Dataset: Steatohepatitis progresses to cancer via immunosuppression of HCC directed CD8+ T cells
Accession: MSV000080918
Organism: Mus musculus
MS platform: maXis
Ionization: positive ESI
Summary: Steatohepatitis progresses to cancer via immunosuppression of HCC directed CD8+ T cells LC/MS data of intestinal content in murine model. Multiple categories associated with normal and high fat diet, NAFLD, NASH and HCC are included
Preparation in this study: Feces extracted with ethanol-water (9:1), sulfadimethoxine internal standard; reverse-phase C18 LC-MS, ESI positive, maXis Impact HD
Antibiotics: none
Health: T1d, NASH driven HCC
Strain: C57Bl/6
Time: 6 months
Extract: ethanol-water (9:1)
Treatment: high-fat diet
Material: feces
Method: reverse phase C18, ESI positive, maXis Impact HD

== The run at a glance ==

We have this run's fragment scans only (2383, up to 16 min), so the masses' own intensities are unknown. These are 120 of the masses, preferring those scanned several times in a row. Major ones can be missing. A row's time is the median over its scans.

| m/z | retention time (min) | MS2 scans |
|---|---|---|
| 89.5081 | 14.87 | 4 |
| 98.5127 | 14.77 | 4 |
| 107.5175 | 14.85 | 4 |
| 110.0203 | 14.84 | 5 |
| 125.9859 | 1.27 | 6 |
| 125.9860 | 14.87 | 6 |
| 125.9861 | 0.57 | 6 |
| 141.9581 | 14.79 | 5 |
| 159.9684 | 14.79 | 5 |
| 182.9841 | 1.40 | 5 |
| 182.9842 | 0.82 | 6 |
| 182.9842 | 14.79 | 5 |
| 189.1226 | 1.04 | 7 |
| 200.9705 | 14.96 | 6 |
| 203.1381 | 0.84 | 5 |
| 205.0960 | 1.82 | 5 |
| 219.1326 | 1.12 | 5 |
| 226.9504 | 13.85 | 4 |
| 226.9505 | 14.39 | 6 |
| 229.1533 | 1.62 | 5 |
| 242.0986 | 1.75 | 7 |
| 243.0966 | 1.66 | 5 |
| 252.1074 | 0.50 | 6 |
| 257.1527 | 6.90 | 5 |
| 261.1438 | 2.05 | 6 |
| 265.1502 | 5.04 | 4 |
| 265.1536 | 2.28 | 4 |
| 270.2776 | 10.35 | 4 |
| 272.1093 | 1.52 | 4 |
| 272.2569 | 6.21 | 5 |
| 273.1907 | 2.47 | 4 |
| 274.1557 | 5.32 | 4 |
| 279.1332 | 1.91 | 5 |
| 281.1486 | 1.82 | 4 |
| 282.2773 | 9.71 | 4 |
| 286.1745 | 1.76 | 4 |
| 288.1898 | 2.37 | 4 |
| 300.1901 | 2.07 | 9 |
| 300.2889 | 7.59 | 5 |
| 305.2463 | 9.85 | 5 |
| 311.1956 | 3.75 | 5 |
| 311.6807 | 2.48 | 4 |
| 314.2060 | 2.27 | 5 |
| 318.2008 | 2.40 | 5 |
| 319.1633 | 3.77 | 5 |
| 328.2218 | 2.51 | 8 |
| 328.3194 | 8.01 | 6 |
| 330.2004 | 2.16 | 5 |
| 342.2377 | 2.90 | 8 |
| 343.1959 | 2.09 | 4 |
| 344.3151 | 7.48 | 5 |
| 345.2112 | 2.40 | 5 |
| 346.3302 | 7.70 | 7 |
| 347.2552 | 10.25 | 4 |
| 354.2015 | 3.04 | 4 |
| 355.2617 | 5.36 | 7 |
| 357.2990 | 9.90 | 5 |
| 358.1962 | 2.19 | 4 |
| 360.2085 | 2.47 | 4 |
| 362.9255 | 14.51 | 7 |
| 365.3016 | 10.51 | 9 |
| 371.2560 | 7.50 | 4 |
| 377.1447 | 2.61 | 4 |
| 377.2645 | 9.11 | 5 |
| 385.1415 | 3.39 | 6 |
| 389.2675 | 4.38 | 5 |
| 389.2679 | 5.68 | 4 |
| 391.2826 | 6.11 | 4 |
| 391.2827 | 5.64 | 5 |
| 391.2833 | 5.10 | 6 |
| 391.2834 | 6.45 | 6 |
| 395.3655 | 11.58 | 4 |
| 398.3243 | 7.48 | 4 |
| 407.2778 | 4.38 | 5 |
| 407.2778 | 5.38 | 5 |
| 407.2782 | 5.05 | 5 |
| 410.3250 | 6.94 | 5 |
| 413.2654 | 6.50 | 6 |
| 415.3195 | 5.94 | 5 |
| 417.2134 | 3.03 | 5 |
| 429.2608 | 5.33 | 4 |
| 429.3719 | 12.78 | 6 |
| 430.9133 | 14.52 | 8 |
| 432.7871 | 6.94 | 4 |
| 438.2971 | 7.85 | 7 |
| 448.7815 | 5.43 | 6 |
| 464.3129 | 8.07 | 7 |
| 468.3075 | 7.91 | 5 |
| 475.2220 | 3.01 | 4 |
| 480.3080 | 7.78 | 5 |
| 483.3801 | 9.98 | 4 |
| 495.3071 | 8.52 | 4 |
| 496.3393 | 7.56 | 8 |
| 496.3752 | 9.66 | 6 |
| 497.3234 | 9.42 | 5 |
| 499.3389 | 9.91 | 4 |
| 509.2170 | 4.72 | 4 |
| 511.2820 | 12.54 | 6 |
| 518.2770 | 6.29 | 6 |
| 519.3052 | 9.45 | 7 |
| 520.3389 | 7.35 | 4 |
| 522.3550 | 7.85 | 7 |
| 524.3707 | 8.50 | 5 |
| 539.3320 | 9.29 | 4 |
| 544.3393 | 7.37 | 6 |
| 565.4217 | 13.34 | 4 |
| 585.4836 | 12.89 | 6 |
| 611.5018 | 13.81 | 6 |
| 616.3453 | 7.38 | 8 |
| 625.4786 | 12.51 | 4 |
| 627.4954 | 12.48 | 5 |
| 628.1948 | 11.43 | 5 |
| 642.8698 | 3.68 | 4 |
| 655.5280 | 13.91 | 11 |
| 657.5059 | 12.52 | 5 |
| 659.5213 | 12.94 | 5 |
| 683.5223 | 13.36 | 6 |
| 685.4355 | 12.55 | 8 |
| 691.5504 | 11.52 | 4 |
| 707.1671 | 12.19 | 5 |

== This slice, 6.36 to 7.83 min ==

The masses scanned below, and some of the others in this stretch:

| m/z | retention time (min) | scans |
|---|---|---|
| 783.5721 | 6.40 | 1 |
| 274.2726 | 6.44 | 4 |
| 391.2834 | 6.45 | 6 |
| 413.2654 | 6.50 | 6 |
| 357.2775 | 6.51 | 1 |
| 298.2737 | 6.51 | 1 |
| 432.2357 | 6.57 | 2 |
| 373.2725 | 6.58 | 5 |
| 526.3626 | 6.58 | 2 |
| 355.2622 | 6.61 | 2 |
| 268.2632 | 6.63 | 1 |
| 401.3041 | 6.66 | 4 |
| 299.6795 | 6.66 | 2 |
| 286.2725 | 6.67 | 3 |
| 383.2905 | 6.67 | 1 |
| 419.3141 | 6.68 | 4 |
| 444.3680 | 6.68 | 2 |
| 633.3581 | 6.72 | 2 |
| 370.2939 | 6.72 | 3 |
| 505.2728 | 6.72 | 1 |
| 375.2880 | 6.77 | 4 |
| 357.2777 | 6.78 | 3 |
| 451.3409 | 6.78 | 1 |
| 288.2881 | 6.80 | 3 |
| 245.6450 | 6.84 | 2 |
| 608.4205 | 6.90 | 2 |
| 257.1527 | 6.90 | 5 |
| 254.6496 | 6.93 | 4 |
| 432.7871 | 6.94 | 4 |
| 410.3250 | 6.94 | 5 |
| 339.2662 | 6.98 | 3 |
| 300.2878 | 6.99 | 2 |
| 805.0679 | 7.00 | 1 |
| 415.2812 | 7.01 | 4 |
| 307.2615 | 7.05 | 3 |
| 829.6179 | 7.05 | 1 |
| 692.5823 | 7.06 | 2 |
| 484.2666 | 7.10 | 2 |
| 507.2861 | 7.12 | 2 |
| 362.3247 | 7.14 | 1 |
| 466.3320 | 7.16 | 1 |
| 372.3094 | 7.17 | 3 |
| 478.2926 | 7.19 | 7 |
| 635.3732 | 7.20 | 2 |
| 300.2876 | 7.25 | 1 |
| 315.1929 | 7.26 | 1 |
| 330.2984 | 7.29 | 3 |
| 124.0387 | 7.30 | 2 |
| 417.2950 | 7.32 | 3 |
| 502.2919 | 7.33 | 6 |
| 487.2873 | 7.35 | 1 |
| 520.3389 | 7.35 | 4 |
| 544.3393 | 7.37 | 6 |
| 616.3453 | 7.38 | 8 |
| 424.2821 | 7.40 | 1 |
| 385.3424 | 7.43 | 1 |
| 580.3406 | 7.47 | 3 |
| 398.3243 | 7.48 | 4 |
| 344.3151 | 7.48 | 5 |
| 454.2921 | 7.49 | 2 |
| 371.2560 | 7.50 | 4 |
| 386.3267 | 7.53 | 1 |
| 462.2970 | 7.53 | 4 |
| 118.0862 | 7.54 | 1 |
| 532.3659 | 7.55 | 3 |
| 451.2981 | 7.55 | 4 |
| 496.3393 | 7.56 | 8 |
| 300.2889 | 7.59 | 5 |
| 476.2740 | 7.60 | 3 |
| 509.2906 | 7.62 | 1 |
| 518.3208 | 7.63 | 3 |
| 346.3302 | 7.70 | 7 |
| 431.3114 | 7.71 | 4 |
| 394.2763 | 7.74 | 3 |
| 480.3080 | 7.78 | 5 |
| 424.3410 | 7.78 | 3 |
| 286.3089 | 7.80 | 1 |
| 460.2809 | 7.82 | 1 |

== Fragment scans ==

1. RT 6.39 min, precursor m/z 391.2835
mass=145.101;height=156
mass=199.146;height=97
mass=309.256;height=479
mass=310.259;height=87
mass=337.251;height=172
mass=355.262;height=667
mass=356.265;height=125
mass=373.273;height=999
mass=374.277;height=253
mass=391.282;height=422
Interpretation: C24H38O4, [M+H]+: 12-Ketolithocholic acid or an isomer (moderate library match). CC(CCC(=O)O)C1CCC2C3CCC4CC(O)CCC4(C)C3CC(=O)C12C. Compound class: Steroids and steroid derivatives.
Peaks:
- 391.282 C24H39O4+ precursor
- 373.273 C24H37O3+
- 355.262 C24H35O2+
- 337.251 C24H33O+
- 309.256 C23H33+
- 145.101 C11H13+

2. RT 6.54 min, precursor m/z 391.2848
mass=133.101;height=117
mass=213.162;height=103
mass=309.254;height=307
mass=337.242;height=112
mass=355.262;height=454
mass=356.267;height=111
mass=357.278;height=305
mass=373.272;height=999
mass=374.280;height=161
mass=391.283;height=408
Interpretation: Ion formula C24H39O4+; adduct and structure open. Confidence 0.93.
Peaks:
- 391.283 C24H39O4+ precursor
- 374.280 C24H38O3+•
- 373.272 C24H37O3+
- 355.262 C24H35O2+
- 213.162 C16H21+
- 133.101 C10H13+

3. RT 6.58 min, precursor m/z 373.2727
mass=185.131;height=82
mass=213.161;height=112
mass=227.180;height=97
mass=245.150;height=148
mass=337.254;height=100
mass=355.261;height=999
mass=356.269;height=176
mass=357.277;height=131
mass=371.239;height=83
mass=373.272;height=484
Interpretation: Ion formula C24H37O3+; adduct and structure open. Confidence 1.00. Likely class: Steroids and steroid derivatives.
Peaks:
- 373.272 C24H37O3+ precursor
- 356.269 C24H36O2+•
- 355.261 C24H35O2+
- 227.180 C17H23+

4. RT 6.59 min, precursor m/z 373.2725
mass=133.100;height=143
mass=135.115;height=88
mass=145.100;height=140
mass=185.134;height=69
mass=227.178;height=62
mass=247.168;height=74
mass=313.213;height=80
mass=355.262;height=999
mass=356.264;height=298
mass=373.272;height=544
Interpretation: Ion formula C24H37O3+; adduct and structure open. Confidence 1.00. Likely class: Steroids and steroid derivatives.
Peaks:
- 373.272 C24H37O3+ precursor
- 355.262 C24H35O2+
- 247.168 C16H23O2+
- 227.178 C17H23+
- 145.100 C11H13+

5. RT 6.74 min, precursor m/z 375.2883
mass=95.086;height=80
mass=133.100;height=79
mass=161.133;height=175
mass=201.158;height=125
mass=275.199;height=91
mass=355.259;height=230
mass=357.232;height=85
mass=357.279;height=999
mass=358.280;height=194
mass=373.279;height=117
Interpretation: Ion formula C24H39O3+; adduct and structure open. Confidence 1.00. Likely class: Steroids and steroid derivatives.
Peaks:
- 357.279 C24H37O2+
- 275.199 C18H27O2+
- 161.133 C12H17+
- 133.100 C10H13+
- 95.086 C7H11+

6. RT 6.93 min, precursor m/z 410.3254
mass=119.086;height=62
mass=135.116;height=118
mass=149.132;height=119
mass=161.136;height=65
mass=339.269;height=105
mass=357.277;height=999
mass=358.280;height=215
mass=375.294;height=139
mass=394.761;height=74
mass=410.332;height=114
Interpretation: Ion formula C24H44NO4+; adduct and structure open. Confidence 1.00. Likely class: Steroids and steroid derivatives.
Structure candidates for C24H40O4 [M+NH4]+, most likely first:
- Hyodeoxycholic acid, CC(CCC(=O)O)C1CCC2C3CC(O)C4CC(O)CCC4(C)C3CCC12C: 7%
- ChenoDeoxyCholic acid, CC(CCC(=O)O)C1CCC2C3C(O)CC4CC(O)CCC4(C)C3CCC12C: 6%
- CC(C(=O)O)C(C)C1CCC2C3C(O)CC4CC(O)CCC4(C)C3CCC12C: 4%
- Deoxycholic acid, CC(CCC(=O)O)C1CCC2C3CCC4CC(O)CCC4(C)C3CC(O)C12C: 4%
- none of these: 79%
Peaks:
- 357.277 C24H37O2+
- 149.132 C11H17+
- 135.116 C10H15+

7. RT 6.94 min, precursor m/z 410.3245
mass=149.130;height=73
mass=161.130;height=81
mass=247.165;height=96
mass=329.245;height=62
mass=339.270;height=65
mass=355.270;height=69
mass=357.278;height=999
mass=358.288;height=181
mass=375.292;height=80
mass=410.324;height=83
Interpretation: Ion formula C24H44NO4+; adduct and structure open. Confidence 1.00. Likely class: Steroids and steroid derivatives.
Peaks:
- 410.324 C24H44NO4+ precursor
- 357.278 C24H37O2+

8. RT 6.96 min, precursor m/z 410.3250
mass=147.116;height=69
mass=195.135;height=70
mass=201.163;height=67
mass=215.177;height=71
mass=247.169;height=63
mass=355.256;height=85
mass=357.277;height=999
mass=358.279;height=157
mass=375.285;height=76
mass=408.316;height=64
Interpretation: Ion formula C24H44NO4+; adduct and structure open. A better scan would help confirm this. Confidence 0.98.
Structure candidates for C24H40O4 [M+NH4]+, most likely first:
- Hyodeoxycholic acid, CC(CCC(=O)O)C1CCC2C3CC(O)C4CC(O)CCC4(C)C3CCC12C: 6%
- ChenoDeoxyCholic acid, CC(CCC(=O)O)C1CCC2C3C(O)CC4CC(O)CCC4(C)C3CCC12C: 4%
- Isodeoxycholic acid, CC(CCC(=O)O)C1CCC2C3C(O)CC4CCCCC4(C)C3CC(O)C12C: 3%
- Deoxycholic acid, CC(CCC(=O)O)C1CCC2C3CCC4CC(O)CCC4(C)C3CC(O)C12C: 3%
- none of these: 84%
Peaks:
- 357.277 C24H37O2+
- 201.163 C15H21+
- 147.116 C11H15+

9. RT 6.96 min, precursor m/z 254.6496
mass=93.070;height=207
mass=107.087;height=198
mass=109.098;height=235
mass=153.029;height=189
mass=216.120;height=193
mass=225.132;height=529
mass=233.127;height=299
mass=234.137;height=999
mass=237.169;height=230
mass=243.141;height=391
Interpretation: No confident match or formula.

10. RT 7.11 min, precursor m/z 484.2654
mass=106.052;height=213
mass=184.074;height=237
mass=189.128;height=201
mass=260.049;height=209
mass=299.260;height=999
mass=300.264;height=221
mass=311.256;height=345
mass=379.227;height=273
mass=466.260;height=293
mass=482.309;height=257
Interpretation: Tentative composition C21H43NO9P+. A better scan would help confirm this.

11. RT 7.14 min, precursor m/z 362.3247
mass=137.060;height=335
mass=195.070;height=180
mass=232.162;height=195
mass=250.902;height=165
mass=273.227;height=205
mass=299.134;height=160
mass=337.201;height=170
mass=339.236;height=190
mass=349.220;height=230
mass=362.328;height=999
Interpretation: Fragments with one fitting formula: 137.060 C8H9O2+.

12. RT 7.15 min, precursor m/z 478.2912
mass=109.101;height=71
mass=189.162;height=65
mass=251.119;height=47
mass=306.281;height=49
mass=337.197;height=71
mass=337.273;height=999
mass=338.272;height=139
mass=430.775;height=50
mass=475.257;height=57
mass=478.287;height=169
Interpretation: LPE 18:2, C23H44NO7P, [M+H]+; lysophosphatidylethanolamine by its class-specific fragments.
Peaks:
- 478.287 C23H45NO7P+ precursor
- 337.273 C21H37O3+
- 109.101 C8H13+

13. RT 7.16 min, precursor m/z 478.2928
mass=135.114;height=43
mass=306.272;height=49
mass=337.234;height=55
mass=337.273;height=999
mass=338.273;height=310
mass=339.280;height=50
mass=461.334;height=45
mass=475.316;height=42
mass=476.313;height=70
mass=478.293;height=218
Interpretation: LPE 18:2, C23H44NO7P, [M+H]+; lysophosphatidylethanolamine by its class-specific fragments.
Peaks:
- 478.293 C23H45NO7P+ precursor
- 337.273 C21H37O3+

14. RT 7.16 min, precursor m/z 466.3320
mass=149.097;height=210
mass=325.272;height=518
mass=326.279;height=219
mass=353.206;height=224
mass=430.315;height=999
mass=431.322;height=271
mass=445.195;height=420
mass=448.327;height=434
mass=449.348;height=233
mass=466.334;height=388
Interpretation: Ion formula C27H48NO3S+; adduct and structure open. A better scan would help confirm this.

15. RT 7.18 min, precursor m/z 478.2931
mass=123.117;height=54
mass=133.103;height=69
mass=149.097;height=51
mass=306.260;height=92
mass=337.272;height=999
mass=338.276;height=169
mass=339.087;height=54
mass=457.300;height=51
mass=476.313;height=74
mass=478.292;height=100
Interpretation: Fragments are those of a lysophosphatidylethanolamine. Mass fits LPE 18:2, C23H44NO7P, as [M+H]+.
Peaks:
- 478.292 C23H45NO7P+ precursor
- 337.272 C21H37O3+
- 123.117 C9H15+

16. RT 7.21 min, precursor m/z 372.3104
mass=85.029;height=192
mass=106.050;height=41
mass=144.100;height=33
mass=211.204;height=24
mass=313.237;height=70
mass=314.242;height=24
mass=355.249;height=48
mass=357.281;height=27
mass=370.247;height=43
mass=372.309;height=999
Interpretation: Ion formula C21H42NO4+; adduct and structure open. Confidence 0.97. Likely class: Fatty Acyls.
Peaks:
- 372.309 C21H42NO4+ precursor
- 313.237 C18H33O4+
- 106.050 C3H8NO3+
- 85.029 C4H5O2+

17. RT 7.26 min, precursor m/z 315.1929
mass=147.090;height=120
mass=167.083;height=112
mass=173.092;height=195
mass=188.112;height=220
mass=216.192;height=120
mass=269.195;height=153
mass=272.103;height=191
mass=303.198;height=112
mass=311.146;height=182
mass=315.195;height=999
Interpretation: Tentative composition C20H27O3+. A better scan would help confirm this. Some main peaks are unassigned, so the spectrum may be mixed.

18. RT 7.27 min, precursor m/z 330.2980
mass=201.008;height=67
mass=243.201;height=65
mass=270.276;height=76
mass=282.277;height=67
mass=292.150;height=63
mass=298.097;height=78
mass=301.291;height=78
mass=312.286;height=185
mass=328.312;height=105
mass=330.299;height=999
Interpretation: Tentative composition C19H40NO3+. A better scan would help confirm this.

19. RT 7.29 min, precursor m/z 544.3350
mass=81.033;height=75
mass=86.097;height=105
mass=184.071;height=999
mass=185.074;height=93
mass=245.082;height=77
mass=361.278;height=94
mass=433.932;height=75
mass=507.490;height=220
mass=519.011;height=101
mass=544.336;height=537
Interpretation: Tentative composition C26H52NNaO7P+. A better scan would help confirm this.

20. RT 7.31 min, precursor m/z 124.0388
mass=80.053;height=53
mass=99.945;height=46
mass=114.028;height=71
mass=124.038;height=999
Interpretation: Tentative composition C6H6NO2+.

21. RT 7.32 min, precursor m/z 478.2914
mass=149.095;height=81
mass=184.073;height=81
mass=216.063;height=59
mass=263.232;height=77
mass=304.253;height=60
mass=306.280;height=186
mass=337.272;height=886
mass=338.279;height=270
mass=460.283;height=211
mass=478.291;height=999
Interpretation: Ion formula C23H45NO7P+; adduct and structure open. Confidence 0.98. Likely class: Glycerophospholipids.
Peaks:
- 478.291 C23H45NO7P+ precursor
- 460.283 C23H43NO6P+
- 337.272 C21H37O3+
- 216.063 C5H15NO6P+
- 184.073 C5H15NO4P+
- 149.095 C10H13O+

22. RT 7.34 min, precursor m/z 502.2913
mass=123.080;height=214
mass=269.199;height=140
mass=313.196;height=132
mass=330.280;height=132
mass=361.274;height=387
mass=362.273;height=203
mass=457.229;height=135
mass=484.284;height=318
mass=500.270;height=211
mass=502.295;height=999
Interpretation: lysophosphatidylethanolamine; LPE 20:4; C25H44NO7P; [M+H]+.
Peaks:
- 502.295 C25H45NO7P+ precursor
- 361.274 C23H37O3+
- 123.080 C8H11O+

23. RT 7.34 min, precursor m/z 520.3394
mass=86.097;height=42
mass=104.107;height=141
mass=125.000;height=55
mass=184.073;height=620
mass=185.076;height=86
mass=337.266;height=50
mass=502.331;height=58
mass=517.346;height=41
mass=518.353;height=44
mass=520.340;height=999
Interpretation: [M+H]+ of LPC 18:2, C26H50NO7P (rule-based lipid annotation).
Peaks:
- 520.340 C26H51NO7P+ precursor
- 184.073 C5H15NO4P+
- 125.000 C2H6O4P+
- 104.107 C5H14NO+
- 86.097 C5H12N+

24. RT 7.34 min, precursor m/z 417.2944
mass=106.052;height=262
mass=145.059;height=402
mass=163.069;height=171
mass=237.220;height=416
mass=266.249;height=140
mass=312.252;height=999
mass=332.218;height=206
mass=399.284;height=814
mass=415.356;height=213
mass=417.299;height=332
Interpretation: Tentative composition C21H41N2O6+. Confidence 0.61.
Peaks:
- 417.299 C21H41N2O6+ precursor
- 399.284 C21H39N2O5+
- 312.252 C18H34NO3+
- 237.220 C16H29O+
- 106.052 C6H6N2+•

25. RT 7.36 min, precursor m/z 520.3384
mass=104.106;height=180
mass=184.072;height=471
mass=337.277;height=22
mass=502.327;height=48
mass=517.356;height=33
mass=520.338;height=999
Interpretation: Level 3: LPC 18:2 | C26H50NO7P | [M+H]+. Double-bond position and branching are not determined.
Peaks:
- 520.338 C26H51NO7P+ precursor
- 502.327 C26H49NO6P+
- 184.072 C5H15NO4P+
- 104.106 C5H14NO+

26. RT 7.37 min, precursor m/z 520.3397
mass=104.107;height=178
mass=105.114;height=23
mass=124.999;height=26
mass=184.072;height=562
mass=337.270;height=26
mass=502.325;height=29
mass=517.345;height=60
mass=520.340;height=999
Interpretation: [M+H]+ of LPC 18:2, C26H50NO7P (rule-based lipid annotation).
Peaks:
- 520.340 C26H51NO7P+ precursor
- 184.072 C5H15NO4P+
- 124.999 C2H6O4P+
- 104.107 C5H14NO+

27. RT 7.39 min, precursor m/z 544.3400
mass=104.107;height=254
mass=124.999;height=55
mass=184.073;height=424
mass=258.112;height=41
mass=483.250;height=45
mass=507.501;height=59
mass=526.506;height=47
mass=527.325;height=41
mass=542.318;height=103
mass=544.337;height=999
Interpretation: LPC 20:4, C28H50NO7P, [M+H]+; lysophosphatidylcholine by its class-specific fragments.
Peaks:
- 544.337 C28H51NO7P+ precursor
- 258.112 C15H16NO3+
- 184.073 C5H15NO4P+
- 124.999 C2H6O4P+
- 104.107 C5H14NO+

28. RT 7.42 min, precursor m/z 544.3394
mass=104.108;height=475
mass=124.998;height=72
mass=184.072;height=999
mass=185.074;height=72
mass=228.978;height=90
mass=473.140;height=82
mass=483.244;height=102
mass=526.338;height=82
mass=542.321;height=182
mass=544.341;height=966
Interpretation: Fragments are those of a lysophosphatidylcholine. Mass fits LPC 20:4, C28H50NO7P, as [M+H]+.
Peaks:
- 544.341 C28H51NO7P+ precursor
- 184.072 C5H15NO4P+

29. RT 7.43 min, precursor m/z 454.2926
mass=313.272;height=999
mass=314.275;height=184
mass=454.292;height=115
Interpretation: Lipid: LPE 16:0 (C21H44NO7P, [M+H]+).
Peaks:
- 454.292 C21H45NO7P+ precursor
- 313.272 C19H37O3+

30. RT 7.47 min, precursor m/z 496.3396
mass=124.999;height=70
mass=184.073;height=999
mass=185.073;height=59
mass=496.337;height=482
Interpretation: Ion formula C24H51NO7P+; adduct and structure open. Confidence 0.99. Likely class: Glycerophospholipids.
Peaks:
- 496.337 C24H51NO7P+ precursor
- 184.073 C5H15NO4P+
- 124.999 C2H6O4P+

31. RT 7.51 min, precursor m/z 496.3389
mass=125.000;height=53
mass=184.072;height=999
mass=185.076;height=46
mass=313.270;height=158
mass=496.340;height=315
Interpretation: lysophosphatidylcholine; LPC 16:0; C24H50NO7P; [M+H]+.
Peaks:
- 496.340 C24H51NO7P+ precursor
- 184.072 C5H15NO4P+
- 125.000 C2H6O4P+

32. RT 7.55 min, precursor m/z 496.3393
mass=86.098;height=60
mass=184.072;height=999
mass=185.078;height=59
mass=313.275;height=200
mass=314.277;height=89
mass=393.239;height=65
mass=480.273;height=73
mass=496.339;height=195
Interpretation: Ion formula C24H51NO7P+; adduct and structure open. Confidence 1.00. Likely class: Glycerophospholipids.
Peaks:
- 496.339 C24H51NO7P+ precursor
- 393.239 C19H38O6P+
- 313.275 C22H35N+•
- 184.072 C5H15NO4P+

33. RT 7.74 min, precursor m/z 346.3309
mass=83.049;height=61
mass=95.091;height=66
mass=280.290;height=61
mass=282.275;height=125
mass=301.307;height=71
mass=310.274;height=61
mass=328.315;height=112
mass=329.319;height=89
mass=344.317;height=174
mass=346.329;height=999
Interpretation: Tentative composition C20H44NO3+.

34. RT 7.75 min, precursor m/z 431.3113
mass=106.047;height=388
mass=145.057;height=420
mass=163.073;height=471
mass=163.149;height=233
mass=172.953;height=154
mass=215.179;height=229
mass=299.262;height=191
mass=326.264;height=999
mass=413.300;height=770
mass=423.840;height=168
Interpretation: Tentative composition C22H43N2O6+. A better scan would help confirm this.

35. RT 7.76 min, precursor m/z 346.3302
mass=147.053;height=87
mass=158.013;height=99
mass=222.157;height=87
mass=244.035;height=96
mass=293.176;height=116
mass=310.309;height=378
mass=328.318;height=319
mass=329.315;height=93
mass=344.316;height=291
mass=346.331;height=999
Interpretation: Tentative composition C20H44NO3+.

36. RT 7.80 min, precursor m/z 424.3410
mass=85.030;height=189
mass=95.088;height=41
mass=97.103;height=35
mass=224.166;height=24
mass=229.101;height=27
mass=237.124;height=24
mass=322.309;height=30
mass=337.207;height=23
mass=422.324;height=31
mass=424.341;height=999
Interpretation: Tentative composition C25H46NO4+.

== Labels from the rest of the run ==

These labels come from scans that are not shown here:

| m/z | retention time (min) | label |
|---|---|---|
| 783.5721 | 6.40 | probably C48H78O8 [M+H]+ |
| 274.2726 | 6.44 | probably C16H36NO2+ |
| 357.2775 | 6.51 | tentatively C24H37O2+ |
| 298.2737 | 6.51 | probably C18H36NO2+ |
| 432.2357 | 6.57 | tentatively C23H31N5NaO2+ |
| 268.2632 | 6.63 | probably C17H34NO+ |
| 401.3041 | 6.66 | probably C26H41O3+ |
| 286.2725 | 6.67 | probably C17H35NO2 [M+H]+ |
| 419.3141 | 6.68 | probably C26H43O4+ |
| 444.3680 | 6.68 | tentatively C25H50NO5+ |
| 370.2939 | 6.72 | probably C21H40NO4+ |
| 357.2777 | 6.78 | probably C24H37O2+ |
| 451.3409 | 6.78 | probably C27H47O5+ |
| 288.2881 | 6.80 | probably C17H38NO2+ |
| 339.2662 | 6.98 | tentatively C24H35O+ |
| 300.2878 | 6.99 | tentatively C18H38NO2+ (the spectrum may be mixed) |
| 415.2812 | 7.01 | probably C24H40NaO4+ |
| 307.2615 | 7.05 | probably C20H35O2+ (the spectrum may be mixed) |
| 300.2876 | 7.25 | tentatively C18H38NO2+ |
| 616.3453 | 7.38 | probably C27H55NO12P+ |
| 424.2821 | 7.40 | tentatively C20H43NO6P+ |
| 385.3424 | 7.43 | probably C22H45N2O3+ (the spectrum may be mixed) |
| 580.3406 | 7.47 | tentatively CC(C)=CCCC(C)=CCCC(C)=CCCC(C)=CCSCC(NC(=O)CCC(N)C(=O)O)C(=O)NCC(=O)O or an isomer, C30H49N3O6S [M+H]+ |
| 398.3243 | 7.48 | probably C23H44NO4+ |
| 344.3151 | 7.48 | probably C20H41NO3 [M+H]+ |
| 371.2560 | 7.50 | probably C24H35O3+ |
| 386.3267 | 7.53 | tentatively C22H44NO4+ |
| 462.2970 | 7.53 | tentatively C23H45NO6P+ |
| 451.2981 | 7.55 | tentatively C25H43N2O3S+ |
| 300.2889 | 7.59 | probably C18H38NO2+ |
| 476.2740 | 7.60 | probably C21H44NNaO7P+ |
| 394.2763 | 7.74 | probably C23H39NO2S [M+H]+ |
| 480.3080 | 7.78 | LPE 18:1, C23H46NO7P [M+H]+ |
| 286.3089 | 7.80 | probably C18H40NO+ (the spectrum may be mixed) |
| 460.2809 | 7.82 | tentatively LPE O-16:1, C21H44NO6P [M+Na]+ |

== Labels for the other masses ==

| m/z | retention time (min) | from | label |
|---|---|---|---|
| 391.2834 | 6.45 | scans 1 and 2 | tentatively 12-Ketolithocholic acid or an isomer, C24H38O4 [M+H]+ |
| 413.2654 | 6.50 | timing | probably [M+Na]+ of the molecule that gives 391.2834 (tentatively 12-Ketolithocholic acid or an isomer) |
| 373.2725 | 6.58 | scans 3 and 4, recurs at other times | C24H37O3+ (perhaps background, or a peak's tail) |
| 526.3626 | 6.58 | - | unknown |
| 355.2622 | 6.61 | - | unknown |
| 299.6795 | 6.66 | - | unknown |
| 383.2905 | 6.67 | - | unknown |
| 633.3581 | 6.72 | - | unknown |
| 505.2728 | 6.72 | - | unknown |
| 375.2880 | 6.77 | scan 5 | C24H39O3+ |
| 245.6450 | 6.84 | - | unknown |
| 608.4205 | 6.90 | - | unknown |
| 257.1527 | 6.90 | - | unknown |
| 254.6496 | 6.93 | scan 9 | unknown |
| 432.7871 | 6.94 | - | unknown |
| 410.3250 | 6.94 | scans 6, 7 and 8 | C24H44NO4+ |
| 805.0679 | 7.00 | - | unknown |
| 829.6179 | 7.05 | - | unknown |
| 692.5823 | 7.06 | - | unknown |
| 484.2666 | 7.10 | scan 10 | tentatively C21H43NO9P+ |
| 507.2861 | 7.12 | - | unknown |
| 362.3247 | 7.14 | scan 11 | unknown |
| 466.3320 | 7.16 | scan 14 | probably C27H48NO3S+ |
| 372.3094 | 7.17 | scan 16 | C21H42NO4+ |
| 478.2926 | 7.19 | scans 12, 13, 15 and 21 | LPE 18:2, C23H44NO7P [M+H]+ |
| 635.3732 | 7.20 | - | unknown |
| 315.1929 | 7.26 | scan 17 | tentatively C20H27O3+ (the spectrum may be mixed) |
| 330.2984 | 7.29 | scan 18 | tentatively C19H40NO3+ |
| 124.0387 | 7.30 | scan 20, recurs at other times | tentatively C6H6NO2+ (perhaps background, or a peak's tail) |
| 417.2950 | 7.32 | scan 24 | tentatively C21H41N2O6+ |
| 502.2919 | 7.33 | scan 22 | LPE 20:4, C25H44NO7P [M+H]+ |
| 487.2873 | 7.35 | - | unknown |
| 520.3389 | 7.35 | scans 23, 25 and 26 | LPC 18:2, C26H50NO7P [M+H]+ |
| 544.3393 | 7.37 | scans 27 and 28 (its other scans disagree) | LPC 20:4, C28H50NO7P [M+H]+ |
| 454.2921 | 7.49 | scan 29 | LPE 16:0, C21H44NO7P [M+H]+ |
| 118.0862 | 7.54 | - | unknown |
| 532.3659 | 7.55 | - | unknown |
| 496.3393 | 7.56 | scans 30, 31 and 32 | LPC 16:0, C24H50NO7P [M+H]+ |
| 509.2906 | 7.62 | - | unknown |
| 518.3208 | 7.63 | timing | probably [M+Na]+ of the molecule that gives 496.3393 (LPC 16:0) |
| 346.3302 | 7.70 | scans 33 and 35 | tentatively C20H44NO3+ |
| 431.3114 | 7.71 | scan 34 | tentatively C22H43N2O6+ |
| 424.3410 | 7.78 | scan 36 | tentatively C25H46NO4+ |

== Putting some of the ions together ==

- At 6.45 min, 2 masses probably come from one molecule, tentatively 12-Ketolithocholic acid or an isomer (C24H38O4): 391.2834 [M+H]+ and 413.2654 [M+Na]+.
- At 7.56 min, 2 masses probably come from one molecule, LPC 16:0 (C24H50NO7P): 496.3393 [M+H]+ and 518.3208 [M+Na]+.